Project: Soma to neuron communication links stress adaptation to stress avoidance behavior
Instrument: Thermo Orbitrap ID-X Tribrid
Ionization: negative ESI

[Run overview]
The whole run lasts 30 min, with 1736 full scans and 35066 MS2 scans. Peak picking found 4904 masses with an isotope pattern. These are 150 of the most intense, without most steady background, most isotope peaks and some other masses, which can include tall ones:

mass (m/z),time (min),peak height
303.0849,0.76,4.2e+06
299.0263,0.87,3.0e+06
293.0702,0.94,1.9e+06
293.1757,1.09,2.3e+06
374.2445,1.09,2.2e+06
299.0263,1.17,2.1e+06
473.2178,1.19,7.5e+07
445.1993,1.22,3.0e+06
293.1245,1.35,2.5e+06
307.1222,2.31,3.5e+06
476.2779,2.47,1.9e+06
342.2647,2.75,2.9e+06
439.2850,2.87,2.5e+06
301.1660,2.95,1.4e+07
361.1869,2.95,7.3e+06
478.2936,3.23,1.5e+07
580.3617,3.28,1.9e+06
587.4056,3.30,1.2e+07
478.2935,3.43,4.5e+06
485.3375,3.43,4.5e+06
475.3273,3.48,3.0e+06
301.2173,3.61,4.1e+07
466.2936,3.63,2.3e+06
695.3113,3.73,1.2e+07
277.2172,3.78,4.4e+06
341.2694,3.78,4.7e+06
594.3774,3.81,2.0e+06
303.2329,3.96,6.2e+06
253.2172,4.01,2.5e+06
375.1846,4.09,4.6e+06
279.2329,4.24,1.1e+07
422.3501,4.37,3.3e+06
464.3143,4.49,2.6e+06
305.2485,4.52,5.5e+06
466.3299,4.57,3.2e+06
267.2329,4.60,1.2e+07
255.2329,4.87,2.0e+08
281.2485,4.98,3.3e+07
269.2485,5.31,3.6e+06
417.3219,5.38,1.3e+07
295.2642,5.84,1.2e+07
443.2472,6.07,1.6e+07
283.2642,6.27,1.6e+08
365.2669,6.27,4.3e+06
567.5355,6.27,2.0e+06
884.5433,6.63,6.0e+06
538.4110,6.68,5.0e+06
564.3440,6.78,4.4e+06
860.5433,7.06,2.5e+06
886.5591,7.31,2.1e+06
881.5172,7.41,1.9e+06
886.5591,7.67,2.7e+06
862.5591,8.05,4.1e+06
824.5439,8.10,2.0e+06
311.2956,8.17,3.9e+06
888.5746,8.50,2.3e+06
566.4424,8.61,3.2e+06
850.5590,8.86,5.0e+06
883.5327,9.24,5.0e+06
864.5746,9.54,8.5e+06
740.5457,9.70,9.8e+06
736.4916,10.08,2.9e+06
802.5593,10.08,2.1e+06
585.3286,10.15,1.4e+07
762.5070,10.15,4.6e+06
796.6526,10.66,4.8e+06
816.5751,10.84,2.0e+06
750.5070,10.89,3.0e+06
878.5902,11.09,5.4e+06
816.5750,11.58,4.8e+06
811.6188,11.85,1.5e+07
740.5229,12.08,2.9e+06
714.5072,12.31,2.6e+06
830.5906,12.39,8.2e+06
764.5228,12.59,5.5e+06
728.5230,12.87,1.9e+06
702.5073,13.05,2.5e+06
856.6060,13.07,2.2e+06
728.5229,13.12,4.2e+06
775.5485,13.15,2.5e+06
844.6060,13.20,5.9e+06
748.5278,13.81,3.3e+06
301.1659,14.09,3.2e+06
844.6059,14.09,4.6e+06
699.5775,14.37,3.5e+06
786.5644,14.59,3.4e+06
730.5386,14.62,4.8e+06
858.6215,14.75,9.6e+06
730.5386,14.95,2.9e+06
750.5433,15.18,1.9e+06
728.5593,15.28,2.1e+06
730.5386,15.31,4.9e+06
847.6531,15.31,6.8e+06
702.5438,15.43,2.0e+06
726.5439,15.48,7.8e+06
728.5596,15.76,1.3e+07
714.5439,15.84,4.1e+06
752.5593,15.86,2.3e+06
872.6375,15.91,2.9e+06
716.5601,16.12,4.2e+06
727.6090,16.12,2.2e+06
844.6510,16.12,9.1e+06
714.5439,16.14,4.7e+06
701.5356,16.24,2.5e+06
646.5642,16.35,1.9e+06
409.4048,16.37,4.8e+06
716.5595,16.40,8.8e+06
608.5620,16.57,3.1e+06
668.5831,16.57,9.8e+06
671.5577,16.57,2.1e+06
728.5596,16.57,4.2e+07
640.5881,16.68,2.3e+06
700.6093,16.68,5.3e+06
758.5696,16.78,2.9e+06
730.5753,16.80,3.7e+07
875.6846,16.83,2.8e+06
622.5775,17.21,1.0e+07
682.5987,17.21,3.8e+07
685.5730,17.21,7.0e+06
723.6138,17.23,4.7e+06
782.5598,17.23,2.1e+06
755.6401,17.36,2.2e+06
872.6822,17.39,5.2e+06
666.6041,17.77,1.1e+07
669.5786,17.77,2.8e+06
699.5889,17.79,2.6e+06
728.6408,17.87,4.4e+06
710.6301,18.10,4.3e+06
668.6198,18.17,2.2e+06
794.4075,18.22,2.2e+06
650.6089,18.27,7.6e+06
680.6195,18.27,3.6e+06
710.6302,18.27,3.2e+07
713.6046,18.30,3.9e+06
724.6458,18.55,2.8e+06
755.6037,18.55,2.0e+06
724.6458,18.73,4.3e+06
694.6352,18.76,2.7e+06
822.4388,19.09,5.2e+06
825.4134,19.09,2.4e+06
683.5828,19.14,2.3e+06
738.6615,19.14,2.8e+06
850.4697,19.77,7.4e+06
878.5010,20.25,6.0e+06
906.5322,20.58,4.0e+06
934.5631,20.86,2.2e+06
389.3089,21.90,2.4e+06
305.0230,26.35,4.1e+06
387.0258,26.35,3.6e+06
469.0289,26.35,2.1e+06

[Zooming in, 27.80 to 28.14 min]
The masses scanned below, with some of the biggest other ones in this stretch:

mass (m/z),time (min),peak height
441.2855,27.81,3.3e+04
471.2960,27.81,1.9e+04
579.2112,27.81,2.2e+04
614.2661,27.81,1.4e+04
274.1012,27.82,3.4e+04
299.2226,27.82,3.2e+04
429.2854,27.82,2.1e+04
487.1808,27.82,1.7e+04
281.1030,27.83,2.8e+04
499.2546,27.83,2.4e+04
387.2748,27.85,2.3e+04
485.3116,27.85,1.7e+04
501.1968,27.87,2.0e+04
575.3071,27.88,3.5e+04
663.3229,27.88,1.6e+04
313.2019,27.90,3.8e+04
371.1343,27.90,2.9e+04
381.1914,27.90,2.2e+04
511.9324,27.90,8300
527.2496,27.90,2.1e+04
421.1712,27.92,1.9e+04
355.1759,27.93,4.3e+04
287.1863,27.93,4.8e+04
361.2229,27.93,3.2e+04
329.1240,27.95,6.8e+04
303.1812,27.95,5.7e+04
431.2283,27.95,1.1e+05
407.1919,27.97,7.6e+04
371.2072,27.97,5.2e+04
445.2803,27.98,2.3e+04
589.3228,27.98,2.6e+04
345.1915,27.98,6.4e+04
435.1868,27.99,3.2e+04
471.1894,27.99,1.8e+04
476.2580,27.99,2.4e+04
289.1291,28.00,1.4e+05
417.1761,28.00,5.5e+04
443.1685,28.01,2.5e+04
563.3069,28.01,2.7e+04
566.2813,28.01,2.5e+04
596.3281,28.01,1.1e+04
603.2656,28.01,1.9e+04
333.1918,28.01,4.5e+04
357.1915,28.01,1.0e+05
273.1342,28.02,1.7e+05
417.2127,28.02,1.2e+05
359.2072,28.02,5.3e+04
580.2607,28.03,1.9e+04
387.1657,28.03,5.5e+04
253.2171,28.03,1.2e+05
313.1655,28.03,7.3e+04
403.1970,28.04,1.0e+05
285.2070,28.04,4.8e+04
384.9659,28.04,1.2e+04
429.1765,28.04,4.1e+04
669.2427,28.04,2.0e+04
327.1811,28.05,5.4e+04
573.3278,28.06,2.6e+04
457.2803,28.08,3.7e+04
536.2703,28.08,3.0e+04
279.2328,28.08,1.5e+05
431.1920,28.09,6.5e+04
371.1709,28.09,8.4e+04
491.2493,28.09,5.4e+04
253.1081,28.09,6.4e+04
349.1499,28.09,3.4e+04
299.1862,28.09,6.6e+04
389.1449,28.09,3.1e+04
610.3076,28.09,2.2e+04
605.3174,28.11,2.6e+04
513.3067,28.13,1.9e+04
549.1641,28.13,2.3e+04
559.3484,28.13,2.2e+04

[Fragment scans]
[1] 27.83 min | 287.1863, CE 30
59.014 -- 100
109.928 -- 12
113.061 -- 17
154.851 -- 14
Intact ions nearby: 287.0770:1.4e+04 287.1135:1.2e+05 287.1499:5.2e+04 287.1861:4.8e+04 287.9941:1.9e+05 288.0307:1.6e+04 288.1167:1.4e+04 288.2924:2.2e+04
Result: The ion is C15H27O5-. (p = 0.99).
Peak formulas, by exact mass:
- 113.061 C6H9O2- (loss of C9H18O3)
- 59.014 C2H3O2-

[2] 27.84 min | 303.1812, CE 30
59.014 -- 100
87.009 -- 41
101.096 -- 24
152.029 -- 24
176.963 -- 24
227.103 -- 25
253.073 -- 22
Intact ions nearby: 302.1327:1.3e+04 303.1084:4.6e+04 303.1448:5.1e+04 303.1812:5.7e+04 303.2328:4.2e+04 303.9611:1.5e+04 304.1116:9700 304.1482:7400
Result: Best ion formula, uncertain: C15H27O6-. (p = 0.65) The spectrum may be mixed.
Peak formulas, by exact mass:
- 87.009 C3H3O3-
- 59.014 C2H3O2-

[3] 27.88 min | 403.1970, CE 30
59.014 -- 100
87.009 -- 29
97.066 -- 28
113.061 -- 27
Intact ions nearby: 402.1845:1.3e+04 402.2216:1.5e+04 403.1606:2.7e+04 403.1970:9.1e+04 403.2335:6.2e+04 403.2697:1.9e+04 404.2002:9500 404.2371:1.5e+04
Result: The ion is C19H31O9-. (p = 0.98).
Peak formulas, by exact mass:
- 113.061 C6H9O2-
- 97.066 C6H9O-
- 87.009 C3H3O3-
- 59.014 C2H3O2-

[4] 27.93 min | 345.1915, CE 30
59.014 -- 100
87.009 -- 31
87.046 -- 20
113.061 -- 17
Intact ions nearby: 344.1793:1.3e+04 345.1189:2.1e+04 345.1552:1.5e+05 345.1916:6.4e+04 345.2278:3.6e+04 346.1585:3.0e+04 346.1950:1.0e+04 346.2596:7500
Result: The ion is C17H29O7-. (p = 0.91).
Peak formulas, by exact mass:
- 113.061 C6H9O2-
- 87.046 C4H7O2-
- 87.009 C3H3O3-
- 59.014 C2H3O2-

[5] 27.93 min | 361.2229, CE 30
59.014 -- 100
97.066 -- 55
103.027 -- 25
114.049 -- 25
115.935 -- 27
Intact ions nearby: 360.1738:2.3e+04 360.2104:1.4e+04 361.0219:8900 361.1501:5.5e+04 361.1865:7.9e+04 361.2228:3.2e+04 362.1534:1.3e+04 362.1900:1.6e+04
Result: The ion is C18H33O7-. (p = 0.95).
Peak formulas, by exact mass:
- 97.066 C6H9O-
- 59.014 C2H3O2-

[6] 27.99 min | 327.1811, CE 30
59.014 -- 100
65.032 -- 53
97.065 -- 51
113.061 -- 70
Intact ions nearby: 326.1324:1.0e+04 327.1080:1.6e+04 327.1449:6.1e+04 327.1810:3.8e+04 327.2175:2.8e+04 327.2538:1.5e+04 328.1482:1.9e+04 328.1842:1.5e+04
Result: The ion is C17H27O6-. (p = 0.94).
Peak formulas, by exact mass:
- 113.061 C6H9O2-
- 97.065 C6H9O-
- 59.014 C2H3O2-

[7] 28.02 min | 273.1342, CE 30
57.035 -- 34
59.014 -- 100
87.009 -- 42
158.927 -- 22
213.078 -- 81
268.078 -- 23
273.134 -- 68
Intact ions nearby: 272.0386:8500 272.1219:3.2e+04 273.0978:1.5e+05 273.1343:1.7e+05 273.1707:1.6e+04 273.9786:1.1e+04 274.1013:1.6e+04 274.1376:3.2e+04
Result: The ion is C13H21O6-. (p = 1.00).
Peak formulas, by exact mass:
- 273.134 C13H21O6- (precursor)
- 213.078 C10H13O5- (loss of C3H8O)
- 87.009 C3H3O3- (loss of C10H18O3)
- 59.014 C2H3O2-
- 57.035 C3H5O-

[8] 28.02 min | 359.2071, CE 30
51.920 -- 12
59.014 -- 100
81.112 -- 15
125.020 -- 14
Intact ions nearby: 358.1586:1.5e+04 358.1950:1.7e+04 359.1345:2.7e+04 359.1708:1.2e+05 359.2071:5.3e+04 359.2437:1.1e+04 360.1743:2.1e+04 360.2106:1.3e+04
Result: The ion is C18H31O7-. (p = 0.93).
Peak formulas, by exact mass:
- 59.014 C2H3O2-

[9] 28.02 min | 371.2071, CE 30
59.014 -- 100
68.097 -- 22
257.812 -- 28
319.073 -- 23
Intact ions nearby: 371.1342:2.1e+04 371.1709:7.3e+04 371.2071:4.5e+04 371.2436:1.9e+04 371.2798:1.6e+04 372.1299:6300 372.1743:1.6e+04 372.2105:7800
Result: The ion is C19H31O7-. (p = 0.95).
Peak formulas, by exact mass:
- 59.014 C2H3O2-

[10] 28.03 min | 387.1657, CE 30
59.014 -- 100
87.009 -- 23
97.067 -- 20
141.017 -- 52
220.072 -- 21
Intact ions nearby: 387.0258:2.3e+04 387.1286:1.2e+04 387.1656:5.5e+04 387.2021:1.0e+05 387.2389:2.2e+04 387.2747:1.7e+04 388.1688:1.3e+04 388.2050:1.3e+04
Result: The ion is C18H27O9-. (p = 0.91).
Peak formulas, by exact mass:
- 97.067 C6H9O-
- 87.009 C3H3O3-
- 59.014 C2H3O2-

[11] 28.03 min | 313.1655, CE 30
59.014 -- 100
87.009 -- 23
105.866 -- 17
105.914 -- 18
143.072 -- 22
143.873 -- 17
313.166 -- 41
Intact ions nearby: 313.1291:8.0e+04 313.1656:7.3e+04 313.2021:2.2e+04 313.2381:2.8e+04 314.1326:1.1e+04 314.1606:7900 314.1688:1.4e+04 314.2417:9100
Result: Best ion formula, uncertain: C16H25O6-. This scan alone may not settle the call. (p = 0.87) The spectrum may be mixed.
Peak formulas, by exact mass:
- 313.166 C16H25O6- (precursor)
- 143.072 C7H11O3- (loss of C9H14O3)
- 87.009 C3H3O3-
- 59.014 C2H3O2-

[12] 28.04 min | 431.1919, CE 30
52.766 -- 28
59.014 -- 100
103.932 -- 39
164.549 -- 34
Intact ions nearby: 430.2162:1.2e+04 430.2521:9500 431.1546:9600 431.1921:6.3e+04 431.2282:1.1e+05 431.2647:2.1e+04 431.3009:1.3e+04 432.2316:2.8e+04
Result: Best ion formula, uncertain: C20H31O10-. This scan alone may not settle the call. Some main peaks are unassigned, so the spectrum may be mixed. The spectrum may be mixed.

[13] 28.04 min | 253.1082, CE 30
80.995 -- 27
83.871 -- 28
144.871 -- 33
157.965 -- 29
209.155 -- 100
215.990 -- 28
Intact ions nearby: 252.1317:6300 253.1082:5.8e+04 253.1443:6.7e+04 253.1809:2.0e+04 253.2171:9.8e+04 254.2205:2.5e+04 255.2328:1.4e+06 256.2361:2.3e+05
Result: Best ion formula, uncertain: C13H17O5-. This ion alone may not settle the call. Some main peaks are unassigned, so the spectrum may be mixed. The spectrum may be mixed.

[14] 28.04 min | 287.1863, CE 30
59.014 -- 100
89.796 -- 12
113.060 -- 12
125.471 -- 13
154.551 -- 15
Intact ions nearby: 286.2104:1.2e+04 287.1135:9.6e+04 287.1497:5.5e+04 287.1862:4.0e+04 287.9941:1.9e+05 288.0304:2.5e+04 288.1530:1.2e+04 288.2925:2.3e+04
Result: The ion is C15H27O5-. (p = 0.99) The spectrum may be mixed.
Peak formulas, by exact mass:
- 113.060 C6H9O2- (loss of C9H18O3)
- 59.014 C2H3O2-

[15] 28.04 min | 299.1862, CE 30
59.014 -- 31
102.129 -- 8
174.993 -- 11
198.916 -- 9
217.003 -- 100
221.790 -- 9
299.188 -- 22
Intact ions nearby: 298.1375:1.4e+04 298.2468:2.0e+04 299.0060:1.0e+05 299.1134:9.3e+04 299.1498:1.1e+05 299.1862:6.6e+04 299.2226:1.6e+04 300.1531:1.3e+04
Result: Best ion formula, uncertain: C16H27O5-. This ion alone may not settle the call. Some main peaks are unassigned, so the spectrum may be mixed. The spectrum may be mixed.

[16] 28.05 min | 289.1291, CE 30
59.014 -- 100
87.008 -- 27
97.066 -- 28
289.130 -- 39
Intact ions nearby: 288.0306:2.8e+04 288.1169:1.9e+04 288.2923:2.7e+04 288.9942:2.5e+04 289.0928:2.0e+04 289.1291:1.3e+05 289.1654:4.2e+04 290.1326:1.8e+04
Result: Best ion formula, uncertain: C13H21O7-. (p = 0.77).
Peak formulas, by exact mass:
- 289.130 C13H21O7- (precursor)
- 97.066 C6H9O- (loss of C7H12O6)
- 87.008 C3H3O3-
- 59.014 C2H3O2-

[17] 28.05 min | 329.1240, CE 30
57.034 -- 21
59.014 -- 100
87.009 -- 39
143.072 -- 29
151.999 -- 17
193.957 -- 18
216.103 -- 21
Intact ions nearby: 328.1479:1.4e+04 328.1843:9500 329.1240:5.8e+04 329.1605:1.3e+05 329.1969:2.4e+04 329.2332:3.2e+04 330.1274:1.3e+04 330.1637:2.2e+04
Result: Best ion formula, uncertain: C15H21O8-. This scan alone may not settle the call. (p = 0.84) The spectrum may be mixed.
Peak formulas, by exact mass:
- 143.072 C7H11O3- (loss of C8H10O5)
- 87.009 C3H3O3-
- 59.014 C2H3O2-
- 57.034 C3H5O-

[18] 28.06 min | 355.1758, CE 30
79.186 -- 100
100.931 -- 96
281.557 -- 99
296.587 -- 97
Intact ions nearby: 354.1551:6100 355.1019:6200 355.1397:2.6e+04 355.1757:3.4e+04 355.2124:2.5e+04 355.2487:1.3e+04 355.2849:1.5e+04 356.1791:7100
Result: Best ion formula, uncertain: C18H27O7-. This scan alone may not settle the call. Some main peaks are unassigned, so the spectrum may be mixed. The spectrum may be mixed.

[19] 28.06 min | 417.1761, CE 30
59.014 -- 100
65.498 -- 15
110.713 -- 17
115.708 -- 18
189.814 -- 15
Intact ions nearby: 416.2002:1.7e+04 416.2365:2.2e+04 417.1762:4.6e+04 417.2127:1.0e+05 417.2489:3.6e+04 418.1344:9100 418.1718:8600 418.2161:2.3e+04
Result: The ion is C19H29O10-. This scan alone may not settle the call. (p = 0.97) The spectrum may be mixed.
Peak formulas, by exact mass:
- 59.014 C2H3O2-

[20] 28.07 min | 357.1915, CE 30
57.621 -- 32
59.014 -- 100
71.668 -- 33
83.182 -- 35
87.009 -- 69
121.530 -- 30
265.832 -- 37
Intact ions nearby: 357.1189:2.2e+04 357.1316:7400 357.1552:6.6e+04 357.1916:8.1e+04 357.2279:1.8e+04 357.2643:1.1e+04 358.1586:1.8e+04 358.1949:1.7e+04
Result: The ion is C18H29O7-. (p = 0.96) The spectrum may be mixed.
Peak formulas, by exact mass:
- 87.009 C3H3O3-
- 59.014 C2H3O2-

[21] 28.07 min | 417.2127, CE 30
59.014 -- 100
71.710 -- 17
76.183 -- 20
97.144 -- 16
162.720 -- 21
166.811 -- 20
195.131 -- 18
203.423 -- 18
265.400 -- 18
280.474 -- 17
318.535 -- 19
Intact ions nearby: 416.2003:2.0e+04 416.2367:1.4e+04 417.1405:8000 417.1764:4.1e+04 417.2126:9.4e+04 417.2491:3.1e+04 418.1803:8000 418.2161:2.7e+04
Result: The ion is C20H33O9-. This scan alone may not settle the call. Some main peaks are unassigned, so the spectrum may be mixed.

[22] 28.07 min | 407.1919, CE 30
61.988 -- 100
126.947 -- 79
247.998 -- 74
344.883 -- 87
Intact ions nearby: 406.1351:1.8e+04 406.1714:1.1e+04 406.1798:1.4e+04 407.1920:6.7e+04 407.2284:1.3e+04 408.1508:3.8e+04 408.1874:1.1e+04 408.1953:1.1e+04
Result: Best ion formula, uncertain: C18H31O10-. This scan alone may not settle the call. Some main peaks are unassigned, so the spectrum may be mixed.

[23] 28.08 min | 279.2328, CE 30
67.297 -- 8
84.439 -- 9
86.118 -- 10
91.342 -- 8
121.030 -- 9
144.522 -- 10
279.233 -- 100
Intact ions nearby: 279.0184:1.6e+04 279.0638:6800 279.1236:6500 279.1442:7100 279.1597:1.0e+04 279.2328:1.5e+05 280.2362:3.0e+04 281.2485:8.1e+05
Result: The ion is C18H31O2-. This scan alone may not settle the call.

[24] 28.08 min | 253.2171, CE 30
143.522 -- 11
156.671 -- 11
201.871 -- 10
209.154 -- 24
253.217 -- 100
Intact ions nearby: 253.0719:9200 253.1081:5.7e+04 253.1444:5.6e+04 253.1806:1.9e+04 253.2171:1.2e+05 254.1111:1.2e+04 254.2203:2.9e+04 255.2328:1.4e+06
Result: The ion is C16H29O2-. This scan alone may not settle the call. The spectrum may be mixed.

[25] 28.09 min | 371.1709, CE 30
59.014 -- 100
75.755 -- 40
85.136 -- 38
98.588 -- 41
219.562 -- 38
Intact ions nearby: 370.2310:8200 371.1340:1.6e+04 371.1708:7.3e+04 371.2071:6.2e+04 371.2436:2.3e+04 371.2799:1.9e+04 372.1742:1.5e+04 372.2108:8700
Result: The ion is C18H27O8-. This scan alone may not settle the call. Some main peaks are unassigned, so the spectrum may be mixed. The spectrum may be mixed.

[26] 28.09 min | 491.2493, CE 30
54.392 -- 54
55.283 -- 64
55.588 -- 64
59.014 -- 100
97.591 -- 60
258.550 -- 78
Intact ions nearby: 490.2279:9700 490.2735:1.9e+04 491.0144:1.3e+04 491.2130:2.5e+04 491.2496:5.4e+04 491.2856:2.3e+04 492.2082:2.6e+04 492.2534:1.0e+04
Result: The ion is C23H39O11-. This ion alone may not settle the call. Some main peaks are unassigned, so the spectrum may be mixed. The spectrum may be mixed.

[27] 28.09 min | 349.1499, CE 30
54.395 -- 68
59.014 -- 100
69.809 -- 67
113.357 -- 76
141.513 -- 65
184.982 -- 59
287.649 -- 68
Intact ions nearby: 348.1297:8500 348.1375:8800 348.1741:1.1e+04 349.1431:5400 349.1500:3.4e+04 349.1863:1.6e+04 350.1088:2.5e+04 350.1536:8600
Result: The ion is C15H25O9-. This ion alone may not settle the call. Some main peaks are unassigned, so the spectrum may be mixed.

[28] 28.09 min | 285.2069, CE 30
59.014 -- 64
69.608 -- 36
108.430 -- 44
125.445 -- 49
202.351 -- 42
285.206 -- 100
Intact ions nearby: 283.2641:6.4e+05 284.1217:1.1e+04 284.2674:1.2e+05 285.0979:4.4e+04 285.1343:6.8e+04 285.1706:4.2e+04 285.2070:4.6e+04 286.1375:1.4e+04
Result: The ion is C16H29O4-. This scan alone may not settle the call. The spectrum may be mixed.

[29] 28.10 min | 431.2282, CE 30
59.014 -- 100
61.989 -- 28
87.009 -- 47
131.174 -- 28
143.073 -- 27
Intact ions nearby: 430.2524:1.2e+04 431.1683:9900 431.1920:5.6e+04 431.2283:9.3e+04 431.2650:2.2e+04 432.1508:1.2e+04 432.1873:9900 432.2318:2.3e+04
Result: Best ion formula, uncertain: C21H35O9-. (p = 0.72) The spectrum may be mixed.
Peak formulas, by exact mass:
- 87.009 C3H3O3-
- 59.014 C2H3O2-

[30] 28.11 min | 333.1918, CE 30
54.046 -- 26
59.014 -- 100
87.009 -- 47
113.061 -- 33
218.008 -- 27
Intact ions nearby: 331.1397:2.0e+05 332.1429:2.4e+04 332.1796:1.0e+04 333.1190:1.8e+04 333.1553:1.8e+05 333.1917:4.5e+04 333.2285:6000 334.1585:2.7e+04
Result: Best ion formula, uncertain: C16H29O7-. (p = 0.81) The spectrum may be mixed.
Peak formulas, by exact mass:
- 113.061 C6H9O2-
- 87.009 C3H3O3-
- 59.014 C2H3O2-

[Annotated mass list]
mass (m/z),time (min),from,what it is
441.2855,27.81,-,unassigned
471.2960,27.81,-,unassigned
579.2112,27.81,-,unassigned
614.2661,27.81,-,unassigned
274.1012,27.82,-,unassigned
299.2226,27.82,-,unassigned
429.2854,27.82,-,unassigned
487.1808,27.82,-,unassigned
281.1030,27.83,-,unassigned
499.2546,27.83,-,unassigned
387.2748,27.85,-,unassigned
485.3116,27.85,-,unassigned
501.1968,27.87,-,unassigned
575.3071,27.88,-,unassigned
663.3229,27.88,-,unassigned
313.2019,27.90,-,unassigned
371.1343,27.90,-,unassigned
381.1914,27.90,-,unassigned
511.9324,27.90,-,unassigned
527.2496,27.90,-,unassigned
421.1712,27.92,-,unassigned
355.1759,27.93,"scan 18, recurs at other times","tentatively C18H27O7- (the spectrum may be mixed) (perhaps background, or a peak's tail)"
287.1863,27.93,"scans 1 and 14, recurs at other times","C15H27O5- (perhaps background, or a peak's tail)"
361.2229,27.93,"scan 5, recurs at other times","C18H33O7- (perhaps background, or a peak's tail)"
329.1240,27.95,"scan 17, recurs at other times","tentatively C15H21O8- (the spectrum may be mixed) (perhaps background, or a peak's tail)"
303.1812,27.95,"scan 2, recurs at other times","tentatively C15H27O6- (the spectrum may be mixed) (perhaps background, or a peak's tail)"
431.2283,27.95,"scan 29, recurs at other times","tentatively C21H35O9- (the spectrum may be mixed) (perhaps background, or a peak's tail)"
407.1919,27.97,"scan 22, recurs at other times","tentatively C18H31O10- (the spectrum may be mixed) (perhaps background, or a peak's tail)"
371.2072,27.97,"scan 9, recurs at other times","C19H31O7- (perhaps background, or a peak's tail)"
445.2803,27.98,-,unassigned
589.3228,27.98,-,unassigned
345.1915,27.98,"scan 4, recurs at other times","C17H29O7- (perhaps background, or a peak's tail)"
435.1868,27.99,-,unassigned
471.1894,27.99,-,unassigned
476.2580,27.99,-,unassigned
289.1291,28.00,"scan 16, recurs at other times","tentatively C13H21O7- (perhaps background, or a peak's tail)"
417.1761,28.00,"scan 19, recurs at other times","probably C19H29O10- (the spectrum may be mixed) (perhaps background, or a peak's tail)"
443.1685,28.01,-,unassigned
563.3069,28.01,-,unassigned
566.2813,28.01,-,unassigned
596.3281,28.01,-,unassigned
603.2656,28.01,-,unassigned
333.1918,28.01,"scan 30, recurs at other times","tentatively C16H29O7- (the spectrum may be mixed) (perhaps background, or a peak's tail)"
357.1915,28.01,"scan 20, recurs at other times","C18H29O7- (the spectrum may be mixed) (perhaps background, or a peak's tail)"
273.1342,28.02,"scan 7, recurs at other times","C13H21O6- (perhaps background, or a peak's tail)"
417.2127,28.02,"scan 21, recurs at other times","probably C20H33O9- (the spectrum may be mixed) (perhaps background, or a peak's tail)"
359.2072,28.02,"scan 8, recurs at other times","C18H31O7- (perhaps background, or a peak's tail)"
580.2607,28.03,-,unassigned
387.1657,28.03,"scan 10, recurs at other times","C18H27O9- (perhaps background, or a peak's tail)"
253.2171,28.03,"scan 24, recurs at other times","probably C16H29O2- (the spectrum may be mixed) (perhaps background, or a peak's tail)"
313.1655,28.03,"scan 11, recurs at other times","tentatively C16H25O6- (the spectrum may be mixed) (perhaps background, or a peak's tail)"
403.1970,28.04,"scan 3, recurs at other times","C19H31O9- (perhaps background, or a peak's tail)"
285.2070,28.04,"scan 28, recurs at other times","probably C16H29O4- (the spectrum may be mixed) (perhaps background, or a peak's tail)"
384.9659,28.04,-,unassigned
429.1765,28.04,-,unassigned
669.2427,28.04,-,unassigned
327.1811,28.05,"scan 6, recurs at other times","C17H27O6- (perhaps background, or a peak's tail)"
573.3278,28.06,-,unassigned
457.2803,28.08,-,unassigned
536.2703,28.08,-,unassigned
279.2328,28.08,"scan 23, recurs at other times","probably C18H31O2- (perhaps background, or a peak's tail)"
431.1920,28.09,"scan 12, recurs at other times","tentatively C20H31O10- (the spectrum may be mixed) (perhaps background, or a peak's tail)"
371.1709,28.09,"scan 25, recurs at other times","probably C18H27O8- (the spectrum may be mixed) (perhaps background, or a peak's tail)"
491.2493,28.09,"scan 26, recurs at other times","probably C23H39O11- (the spectrum may be mixed) (perhaps background, or a peak's tail)"
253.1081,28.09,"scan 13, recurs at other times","tentatively C13H17O5- (the spectrum may be mixed) (perhaps background, or a peak's tail)"
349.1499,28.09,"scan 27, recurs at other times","probably C15H25O9- (the spectrum may be mixed) (perhaps background, or a peak's tail)"
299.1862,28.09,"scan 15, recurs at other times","tentatively C16H27O5- (the spectrum may be mixed) (perhaps background, or a peak's tail)"
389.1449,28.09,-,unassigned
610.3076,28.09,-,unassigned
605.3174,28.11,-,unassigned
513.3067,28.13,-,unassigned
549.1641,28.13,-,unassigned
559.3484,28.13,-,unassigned